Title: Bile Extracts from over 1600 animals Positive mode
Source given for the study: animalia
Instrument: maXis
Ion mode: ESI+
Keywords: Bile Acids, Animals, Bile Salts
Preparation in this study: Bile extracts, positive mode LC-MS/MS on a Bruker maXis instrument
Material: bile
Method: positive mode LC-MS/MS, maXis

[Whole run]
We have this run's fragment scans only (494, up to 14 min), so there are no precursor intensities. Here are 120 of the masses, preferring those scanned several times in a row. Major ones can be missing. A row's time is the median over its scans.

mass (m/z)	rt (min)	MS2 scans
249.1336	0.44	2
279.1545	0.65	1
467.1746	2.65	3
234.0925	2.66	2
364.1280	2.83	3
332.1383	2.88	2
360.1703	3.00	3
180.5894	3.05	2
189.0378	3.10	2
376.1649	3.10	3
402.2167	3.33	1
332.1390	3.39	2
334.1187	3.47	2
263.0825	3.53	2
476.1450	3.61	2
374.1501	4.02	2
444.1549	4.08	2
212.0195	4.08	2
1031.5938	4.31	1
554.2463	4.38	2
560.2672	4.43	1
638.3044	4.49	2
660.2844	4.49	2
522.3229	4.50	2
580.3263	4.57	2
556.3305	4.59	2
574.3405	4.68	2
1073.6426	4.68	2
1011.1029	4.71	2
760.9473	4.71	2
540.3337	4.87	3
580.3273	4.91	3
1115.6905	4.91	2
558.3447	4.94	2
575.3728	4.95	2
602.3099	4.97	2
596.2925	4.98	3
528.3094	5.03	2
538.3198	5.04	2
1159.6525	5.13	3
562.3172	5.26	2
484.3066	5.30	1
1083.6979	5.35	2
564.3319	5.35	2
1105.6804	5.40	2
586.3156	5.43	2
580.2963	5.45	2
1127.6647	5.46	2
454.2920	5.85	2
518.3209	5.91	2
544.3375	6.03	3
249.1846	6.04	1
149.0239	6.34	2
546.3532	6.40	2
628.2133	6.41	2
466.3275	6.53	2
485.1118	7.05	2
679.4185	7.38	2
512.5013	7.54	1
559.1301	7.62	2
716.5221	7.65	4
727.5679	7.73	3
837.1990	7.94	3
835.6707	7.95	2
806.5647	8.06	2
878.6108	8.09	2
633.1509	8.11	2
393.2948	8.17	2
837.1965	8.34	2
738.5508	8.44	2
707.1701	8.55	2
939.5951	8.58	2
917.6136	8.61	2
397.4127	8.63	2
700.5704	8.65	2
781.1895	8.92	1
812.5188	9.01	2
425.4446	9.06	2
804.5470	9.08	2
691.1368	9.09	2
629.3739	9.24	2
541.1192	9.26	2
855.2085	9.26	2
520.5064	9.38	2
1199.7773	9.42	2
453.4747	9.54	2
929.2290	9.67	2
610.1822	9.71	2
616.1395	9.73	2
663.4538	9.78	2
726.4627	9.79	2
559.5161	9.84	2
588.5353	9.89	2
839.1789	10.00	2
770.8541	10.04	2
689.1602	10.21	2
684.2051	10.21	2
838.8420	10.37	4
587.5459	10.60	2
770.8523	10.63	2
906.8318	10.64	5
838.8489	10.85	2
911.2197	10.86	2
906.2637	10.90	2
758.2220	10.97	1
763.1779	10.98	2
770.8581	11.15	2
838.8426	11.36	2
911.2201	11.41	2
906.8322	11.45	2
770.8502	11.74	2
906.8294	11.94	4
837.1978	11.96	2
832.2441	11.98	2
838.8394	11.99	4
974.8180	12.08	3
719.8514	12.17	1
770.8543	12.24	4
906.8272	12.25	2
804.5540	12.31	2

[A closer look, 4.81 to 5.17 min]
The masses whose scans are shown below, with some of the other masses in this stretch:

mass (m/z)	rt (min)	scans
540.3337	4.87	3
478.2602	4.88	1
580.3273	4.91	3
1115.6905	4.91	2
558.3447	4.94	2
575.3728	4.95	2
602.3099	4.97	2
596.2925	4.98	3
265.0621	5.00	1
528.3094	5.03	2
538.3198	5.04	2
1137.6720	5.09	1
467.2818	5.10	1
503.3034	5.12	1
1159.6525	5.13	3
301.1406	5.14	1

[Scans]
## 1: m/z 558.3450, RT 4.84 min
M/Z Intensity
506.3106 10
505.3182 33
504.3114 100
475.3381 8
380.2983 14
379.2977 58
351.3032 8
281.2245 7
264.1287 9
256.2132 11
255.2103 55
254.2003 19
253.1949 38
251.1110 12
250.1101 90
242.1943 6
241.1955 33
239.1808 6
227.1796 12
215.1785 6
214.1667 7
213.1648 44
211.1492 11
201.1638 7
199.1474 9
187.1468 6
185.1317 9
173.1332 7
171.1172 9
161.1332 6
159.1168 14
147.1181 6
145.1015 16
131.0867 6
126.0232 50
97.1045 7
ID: Tentatively CC(CCCC(C)C1CCC2C3C(O)CC4CC(O)CCC4(C)C3CC(O)C12C)C(=O)NCCS(=O)(=O)O or a related isomer (C29H51NO7S, [M+H]+). (p = 0.52). Likely class: Steroids and steroid derivatives.
Structure candidates for C29H51NO7S [M+H]+, most likely first:
- CC(CCCC(C)C1CCC2C3C(O)CC4CC(O)CCC4(C)C3CC(O)C12C)C(=O)NCCS(=O)(=O)O: 27%
- CC(CCCC(C)C1C(O)CC2C3C(O)CC4CC(O)CCC4(C)C3CCC21C)C(=O)NCCS(=O)(=O)O (in silico): 6%
- CC(CCCC(C)C1CCC2C3C(O)CC4CC(O)CC(O)C4(C)C3CCC12C)C(=O)NCCS(=O)(=O)O: 5%
- something else: 62%
Peak assignments:
- 506.3106: C25H48NO7S+
- 505.3182: C26H49O7S+
- 504.3114: C29H46NO4S+
- 475.3381: C29H47O5+
- 379.2977: C27H39O+
- 351.3032: C26H39+
- 281.2245: C21H29+
- 255.2103: C19H27+
- 253.1949: C19H25+
- 250.1101: C10H20NO4S+
- 242.1943: C14H28NS+
- 241.1955: C18H25+
- 227.1796: C17H23+
- 215.1785: C16H23+
- 201.1638: C15H21+
- 199.1474: C15H19+
- 187.1468: C14H19+
- 185.1317: C14H17+
- 173.1332: C13H17+
- 171.1172: C13H15+
- 161.1332: C12H17+
- 159.1168: C12H15+
- 147.1181: C11H15+
- 145.1015: C11H13+
- 131.0867: C10H11+
- 126.0232: C2H8NO3S+

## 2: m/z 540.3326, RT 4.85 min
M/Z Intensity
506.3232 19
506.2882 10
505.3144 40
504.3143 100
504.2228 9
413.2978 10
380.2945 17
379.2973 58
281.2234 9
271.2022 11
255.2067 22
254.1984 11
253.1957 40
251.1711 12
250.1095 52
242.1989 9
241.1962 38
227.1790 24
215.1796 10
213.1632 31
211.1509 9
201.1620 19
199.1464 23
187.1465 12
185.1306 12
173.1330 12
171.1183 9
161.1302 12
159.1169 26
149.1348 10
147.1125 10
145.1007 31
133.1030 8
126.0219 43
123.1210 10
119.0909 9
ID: Comes out with scan 1, and the two masses fit one molecule, C29H51NO7S, as [M+H]+ there and [M+H-H2O]+ here. So this ion is probably C29H50NO6S+.
Peak assignments:
- 506.2882: C28H44NO5S+
- 504.3143: C29H46NO4S+
- 379.2973: C27H39O+
- 281.2234: C21H29+
- 250.1095: C10H20NO4S+
- 227.1790: C17H23+
- 215.1796: C16H23+
- 213.1632: C16H21+
- 211.1509: C13H23S+
- 201.1620: C15H21+
- 199.1464: C15H19+
- 187.1465: C14H19+
- 185.1306: C14H17+
- 173.1330: C13H17+
- 171.1183: C10H19S+
- 159.1169: C12H15+
- 145.1007: C11H13+
- 133.1030: C7H17S+
- 126.0219: C2H8NO3S+

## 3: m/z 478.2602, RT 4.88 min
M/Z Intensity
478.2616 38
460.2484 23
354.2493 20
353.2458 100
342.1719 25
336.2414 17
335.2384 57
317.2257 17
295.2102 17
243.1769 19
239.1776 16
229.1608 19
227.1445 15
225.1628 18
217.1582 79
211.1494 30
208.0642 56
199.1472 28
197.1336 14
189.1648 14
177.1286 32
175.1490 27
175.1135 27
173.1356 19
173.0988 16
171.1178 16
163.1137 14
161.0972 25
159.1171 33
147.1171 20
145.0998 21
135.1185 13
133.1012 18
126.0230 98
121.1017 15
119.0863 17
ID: C26H40NO5S+; most likely C26H39NO5S as [M+H]+. No structure assigned. (p = 0.91). Likely class: Steroids and steroid derivatives.
Structure candidates, most likely first:
- CC(CCC(=O)NCCS(=O)(=O)O)C1CCC2C3C=CC4=CC(=O)CCC4(C)C3CCC12C as [M+H]+ (in silico): 17%
- CC(CCC(=O)NCCS(=O)(=O)O)C1CCC2C3C(O)CC4=CC(=O)CCC4(C)C3CCC12C as [M+H-H2O]+: 6%
- something else: 77%
Peak assignments:
- 478.2616: precursor
- 460.2484: C26H38NO4S+
- 353.2458: C24H33O2+
- 317.2257: C24H29+
- 295.2102: C18H31OS+
- 243.1769: C14H27OS+
- 239.1776: C18H23+
- 229.1608: C13H25OS+
- 225.1628: C17H21+
- 217.1582: C15H21O+
- 208.0642: C7H14NO4S+
- 199.1472: C15H19+
- 189.1648: C14H21+
- 177.1286: C12H17O+
- 175.1490: C13H19+
- 175.1135: C9H19OS+
- 173.1356: C10H21S+
- 173.0988: C9H17OS+
- 171.1178: C13H15+
- 163.1137: C8H19OS+
- 161.0972: C11H13O+
- 159.1171: C12H15+
- 147.1171: C11H15+
- 145.0998: C11H13+
- 133.1012: C10H13+
- 126.0230: C2H8NO3S+
- 121.1017: C9H13+
- 119.0863: C9H11+

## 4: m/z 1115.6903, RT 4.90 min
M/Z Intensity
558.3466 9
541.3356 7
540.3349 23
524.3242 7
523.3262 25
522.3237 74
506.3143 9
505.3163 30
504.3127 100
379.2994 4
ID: Elutes with scan 1, and together they fit one molecule, C29H51NO7S, as [M+H]+ there and [2M+H]+ here. The ion is then C58H103N2O14S2+.

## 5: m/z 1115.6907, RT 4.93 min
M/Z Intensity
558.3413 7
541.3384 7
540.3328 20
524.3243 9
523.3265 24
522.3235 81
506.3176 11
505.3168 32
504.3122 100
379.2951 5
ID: Comes out with scan 1, and together they fit one molecule, C29H51NO7S, as [M+H]+ there and [2M+H]+ here. The ion is then C58H103N2O14S2+.

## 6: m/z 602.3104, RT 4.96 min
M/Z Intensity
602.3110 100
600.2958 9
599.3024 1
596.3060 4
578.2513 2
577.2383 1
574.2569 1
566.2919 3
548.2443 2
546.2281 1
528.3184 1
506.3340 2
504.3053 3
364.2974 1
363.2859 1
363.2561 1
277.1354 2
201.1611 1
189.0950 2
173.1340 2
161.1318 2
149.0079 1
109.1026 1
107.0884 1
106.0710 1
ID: Comes out with scan 1, and together they fit one molecule, C29H51NO7S, as [M+H]+ there and [M+2Na-H]+ here. Going by this scan only: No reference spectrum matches. No confident formula. Losses from the precursor: 2 H2O to 566.2919. Fragments with one fitting formula: 109.1026 C8H13+.

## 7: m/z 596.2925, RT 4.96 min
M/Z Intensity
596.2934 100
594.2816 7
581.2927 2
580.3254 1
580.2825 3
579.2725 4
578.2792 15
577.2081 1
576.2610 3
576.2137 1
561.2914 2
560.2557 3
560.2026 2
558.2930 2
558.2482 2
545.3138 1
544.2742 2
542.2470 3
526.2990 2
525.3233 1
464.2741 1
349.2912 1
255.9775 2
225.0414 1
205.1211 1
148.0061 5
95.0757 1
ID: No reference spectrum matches. Formula candidates: C28H48NNaO9P+, score 0.16. Losses from the precursor: H2O to 578.2792.

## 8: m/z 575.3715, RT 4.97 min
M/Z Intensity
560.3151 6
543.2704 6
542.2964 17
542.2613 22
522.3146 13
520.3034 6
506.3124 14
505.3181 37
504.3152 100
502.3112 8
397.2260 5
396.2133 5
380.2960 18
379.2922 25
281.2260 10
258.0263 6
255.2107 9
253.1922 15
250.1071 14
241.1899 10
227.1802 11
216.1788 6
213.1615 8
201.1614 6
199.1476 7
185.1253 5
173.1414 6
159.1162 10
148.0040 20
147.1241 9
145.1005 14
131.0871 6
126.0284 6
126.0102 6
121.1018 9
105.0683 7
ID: Appears at about the same time as scan 1, and together they fit one molecule, C29H51NO7S, as [M+H]+ there and [M+NH4]+ here. That would make the ion C29H55N2O7S+.
Structure candidates for C29H51NO7S [M+NH4]+, most likely first:
- CC(CCCC(C)C1CCC2C3C(O)CC4CC(O)CCC4(C)C3CC(O)C12C)C(=O)NCCS(=O)(=O)O: 47%
- something else: 53%
Peak assignments:
- 506.3124: C25H48NO7S+
- 504.3152: C29H46NO4S+
- 397.2260: C18H37O7S+
- 281.2260: C21H29+
- 255.2107: C19H27+
- 250.1071: C13H16NO4+
- 241.1899: C13H25N2O2+
- 227.1802: C17H23+
- 216.1788: C12H26NS+
- 201.1614: C10H21N2O2+
- 199.1476: C15H19+
- 159.1162: C12H15+
- 145.1005: C11H13+
- 131.0871: C7H15S+
- 121.1018: C9H13+
- 105.0683: C8H9+

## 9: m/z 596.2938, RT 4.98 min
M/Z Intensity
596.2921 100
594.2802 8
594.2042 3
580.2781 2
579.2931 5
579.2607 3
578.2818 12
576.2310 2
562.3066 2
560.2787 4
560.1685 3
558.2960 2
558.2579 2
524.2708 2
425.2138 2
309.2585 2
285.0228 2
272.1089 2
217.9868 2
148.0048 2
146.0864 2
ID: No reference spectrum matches. No confident formula. Losses from the precursor: H2O to 578.2818, H2S to 562.3066.

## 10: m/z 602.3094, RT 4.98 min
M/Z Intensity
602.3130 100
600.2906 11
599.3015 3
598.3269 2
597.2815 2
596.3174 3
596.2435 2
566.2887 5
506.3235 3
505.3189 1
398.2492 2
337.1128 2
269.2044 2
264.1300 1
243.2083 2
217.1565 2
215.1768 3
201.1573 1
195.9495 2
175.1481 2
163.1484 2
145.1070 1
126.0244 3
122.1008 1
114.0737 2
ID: Appears at about the same time as scan 1, and together they fit one molecule, C29H51NO7S, as [M+H]+ there and [M+2Na-H]+ here. Going by this scan only: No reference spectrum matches. No confident formula. Losses from the precursor: 2 H2O to 566.2887. Fragments with one fitting formula: 163.1484 C12H19+, 145.1070 C5H13N4O+.

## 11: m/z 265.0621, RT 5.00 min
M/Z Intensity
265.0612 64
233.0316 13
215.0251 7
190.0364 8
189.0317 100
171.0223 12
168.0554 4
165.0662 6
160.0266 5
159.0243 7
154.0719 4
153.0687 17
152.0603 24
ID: Tentatively methyl diphenyl phosphate, COP(=O)(Oc1ccccc1)Oc1ccccc1 (C13H13O4P, [M+H]+). (p = 0.68).
Structure candidates for C13H13O4P [M+H]+, most likely first:
- methyl diphenyl phosphate, COP(=O)(Oc1ccccc1)Oc1ccccc1: 68%
- something else: 32%
Peak assignments:
- 265.0612: precursor
- 189.0317: C7H10O4P+
- 153.0687: C12H9+

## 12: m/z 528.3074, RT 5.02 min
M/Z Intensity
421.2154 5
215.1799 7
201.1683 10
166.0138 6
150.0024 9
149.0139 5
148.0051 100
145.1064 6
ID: Best ion formula, uncertain: C29H47NNaO4S+. This ion alone may not settle the call. (p = 0.50).
Peak assignments:
- 215.1799: C16H23+
- 201.1683: C12H25S+
- 166.0138: C7H4NO4+

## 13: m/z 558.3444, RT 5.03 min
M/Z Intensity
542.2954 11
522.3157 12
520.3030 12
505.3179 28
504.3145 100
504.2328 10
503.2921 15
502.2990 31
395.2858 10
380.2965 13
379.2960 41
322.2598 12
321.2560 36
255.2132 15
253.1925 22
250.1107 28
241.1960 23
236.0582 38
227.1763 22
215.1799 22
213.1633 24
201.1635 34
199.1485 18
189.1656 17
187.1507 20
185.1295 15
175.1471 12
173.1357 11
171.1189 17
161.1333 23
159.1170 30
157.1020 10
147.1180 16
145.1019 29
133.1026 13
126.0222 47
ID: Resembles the [M+H-H2O]+ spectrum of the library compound (CC(CCC(O)C(C)C(=O)NCCS(=O)(=O)O)C1CCC2C3C(O)CC4CC(O)CCC4(C)C3CC(O)C12C, m/z 556.3303); the precursor differs by +H2. Ion formula C29H52NO7S+. Reads as two more hydrogens (a reduced form). The formula is firmer than the structure.
Peak assignments:
- 504.3145: C29H46NO4S+
- 379.2960: C27H39O+
- 255.2132: C16H31S+
- 253.1925: C19H25+
- 250.1107: C10H20NO4S+
- 236.0582: C8H14NO5S+
- 215.1799: C16H23+
- 213.1633: C16H21+
- 201.1635: C15H21+
- 199.1485: C15H19+
- 189.1656: C11H25S+
- 187.1507: C11H23S+
- 175.1471: C13H19+
- 173.1357: C10H21S+
- 171.1189: C10H19S+
- 161.1333: C12H17+
- 159.1170: C12H15+
- 157.1020: C12H13+
- 147.1180: C11H15+
- 145.1019: C11H13+
- 126.0222: C2H8NO3S+

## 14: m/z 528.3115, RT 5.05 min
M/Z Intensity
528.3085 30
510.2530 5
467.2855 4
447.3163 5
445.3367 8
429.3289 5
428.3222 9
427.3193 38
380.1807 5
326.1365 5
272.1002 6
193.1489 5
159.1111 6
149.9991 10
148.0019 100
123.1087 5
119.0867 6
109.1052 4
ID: Best ion formula, uncertain: C29H47NNaO4S+. This ion alone may not settle the call. (p = 0.74).
Peak assignments:
- 528.3085: precursor
- 119.0867: C9H11+

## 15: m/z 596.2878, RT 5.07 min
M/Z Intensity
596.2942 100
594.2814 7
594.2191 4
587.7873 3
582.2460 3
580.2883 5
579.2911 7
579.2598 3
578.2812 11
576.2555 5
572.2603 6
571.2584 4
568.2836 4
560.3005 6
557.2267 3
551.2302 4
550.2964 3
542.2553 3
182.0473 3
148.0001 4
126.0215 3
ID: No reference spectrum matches. No confident formula. Losses from the precursor: NH3 to 579.2598, H2O to 578.2812, C2H7N to 551.2302, 3 H2O to 542.2553.

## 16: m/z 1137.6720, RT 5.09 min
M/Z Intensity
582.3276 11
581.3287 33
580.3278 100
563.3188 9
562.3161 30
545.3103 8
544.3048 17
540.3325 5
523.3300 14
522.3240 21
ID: Best ion formula, uncertain: C58H102N2NaO14S2+. Some main peaks are unassigned, so the spectrum may be mixed.

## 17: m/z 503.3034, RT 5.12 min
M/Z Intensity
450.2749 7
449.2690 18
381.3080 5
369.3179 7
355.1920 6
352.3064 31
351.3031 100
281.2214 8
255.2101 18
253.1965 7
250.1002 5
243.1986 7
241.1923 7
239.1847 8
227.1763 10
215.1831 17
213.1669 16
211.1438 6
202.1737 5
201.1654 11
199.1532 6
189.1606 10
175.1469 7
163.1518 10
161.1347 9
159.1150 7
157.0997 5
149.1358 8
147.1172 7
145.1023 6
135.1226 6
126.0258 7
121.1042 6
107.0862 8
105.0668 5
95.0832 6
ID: C26H47O7S+; most likely C26H46O7S as [M+H]+. No structure assigned. Some main peaks are unassigned, so the spectrum may be mixed.

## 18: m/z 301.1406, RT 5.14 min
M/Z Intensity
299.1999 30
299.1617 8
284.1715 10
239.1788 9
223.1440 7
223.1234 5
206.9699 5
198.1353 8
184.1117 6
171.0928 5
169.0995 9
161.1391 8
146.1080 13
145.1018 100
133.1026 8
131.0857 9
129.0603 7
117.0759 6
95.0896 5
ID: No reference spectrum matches. No confident formula. Fragments with one fitting formula: 161.1391 C6H17N4O+, 145.1018 C11H13+, 131.0857 C10H11+.

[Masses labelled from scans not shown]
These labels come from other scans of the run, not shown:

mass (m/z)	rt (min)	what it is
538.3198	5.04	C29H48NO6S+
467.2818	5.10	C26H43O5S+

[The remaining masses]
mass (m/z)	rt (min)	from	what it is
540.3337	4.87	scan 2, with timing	probably [M+H-H2O]+ of the molecule that gives 558.3447 (C29H51NO7S)
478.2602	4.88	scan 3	probably C26H39NO5S [M+H]+
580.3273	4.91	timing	probably [M+Na]+ of the molecule that gives 558.3447 (C29H51NO7S)
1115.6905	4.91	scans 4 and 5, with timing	probably [2M+H]+ of the molecule that gives 558.3447 (C29H51NO7S)
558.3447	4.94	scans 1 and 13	tentatively CC(CCCC(C)C1CCC2C3C(O)CC4CC(O)CCC4(C)C3CC(O)C12C)C(=O)NCCS(=O)(=O)O or an isomer, C29H51NO7S [M+H]+
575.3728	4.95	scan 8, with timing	probably [M+NH4]+ of the molecule that gives 558.3447 (C29H51NO7S)
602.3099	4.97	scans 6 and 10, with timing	probably [M+2Na-H]+ of the molecule that gives 558.3447 (C29H51NO7S)
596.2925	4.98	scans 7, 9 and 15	unknown
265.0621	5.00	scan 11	tentatively methyl diphenyl phosphate, C13H13O4P [M+H]+, usually a lab contaminant
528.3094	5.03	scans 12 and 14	tentatively C29H47NNaO4S+
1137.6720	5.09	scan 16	tentatively C58H102N2NaO14S2+ (the spectrum may be mixed)
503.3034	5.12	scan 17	probably C26H46O7S [M+H]+ (the spectrum may be mixed)
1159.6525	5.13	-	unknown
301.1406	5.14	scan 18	unknown

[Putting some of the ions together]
- At 4.94 min, 6 masses probably come from one molecule, tentatively CC(CCCC(C)C1CCC2C3C(O)CC4CC(O)CCC4(C)C3CC(O)C12C)C(=O)NCCS(=O)(=O)O or an isomer (C29H51NO7S): 558.3447 [M+H]+, 580.3273 [M+Na]+, 575.3728 [M+NH4]+, 540.3337 [M+H-H2O]+, 602.3099 [M+2Na-H]+ and 1115.6905 [2M+H]+.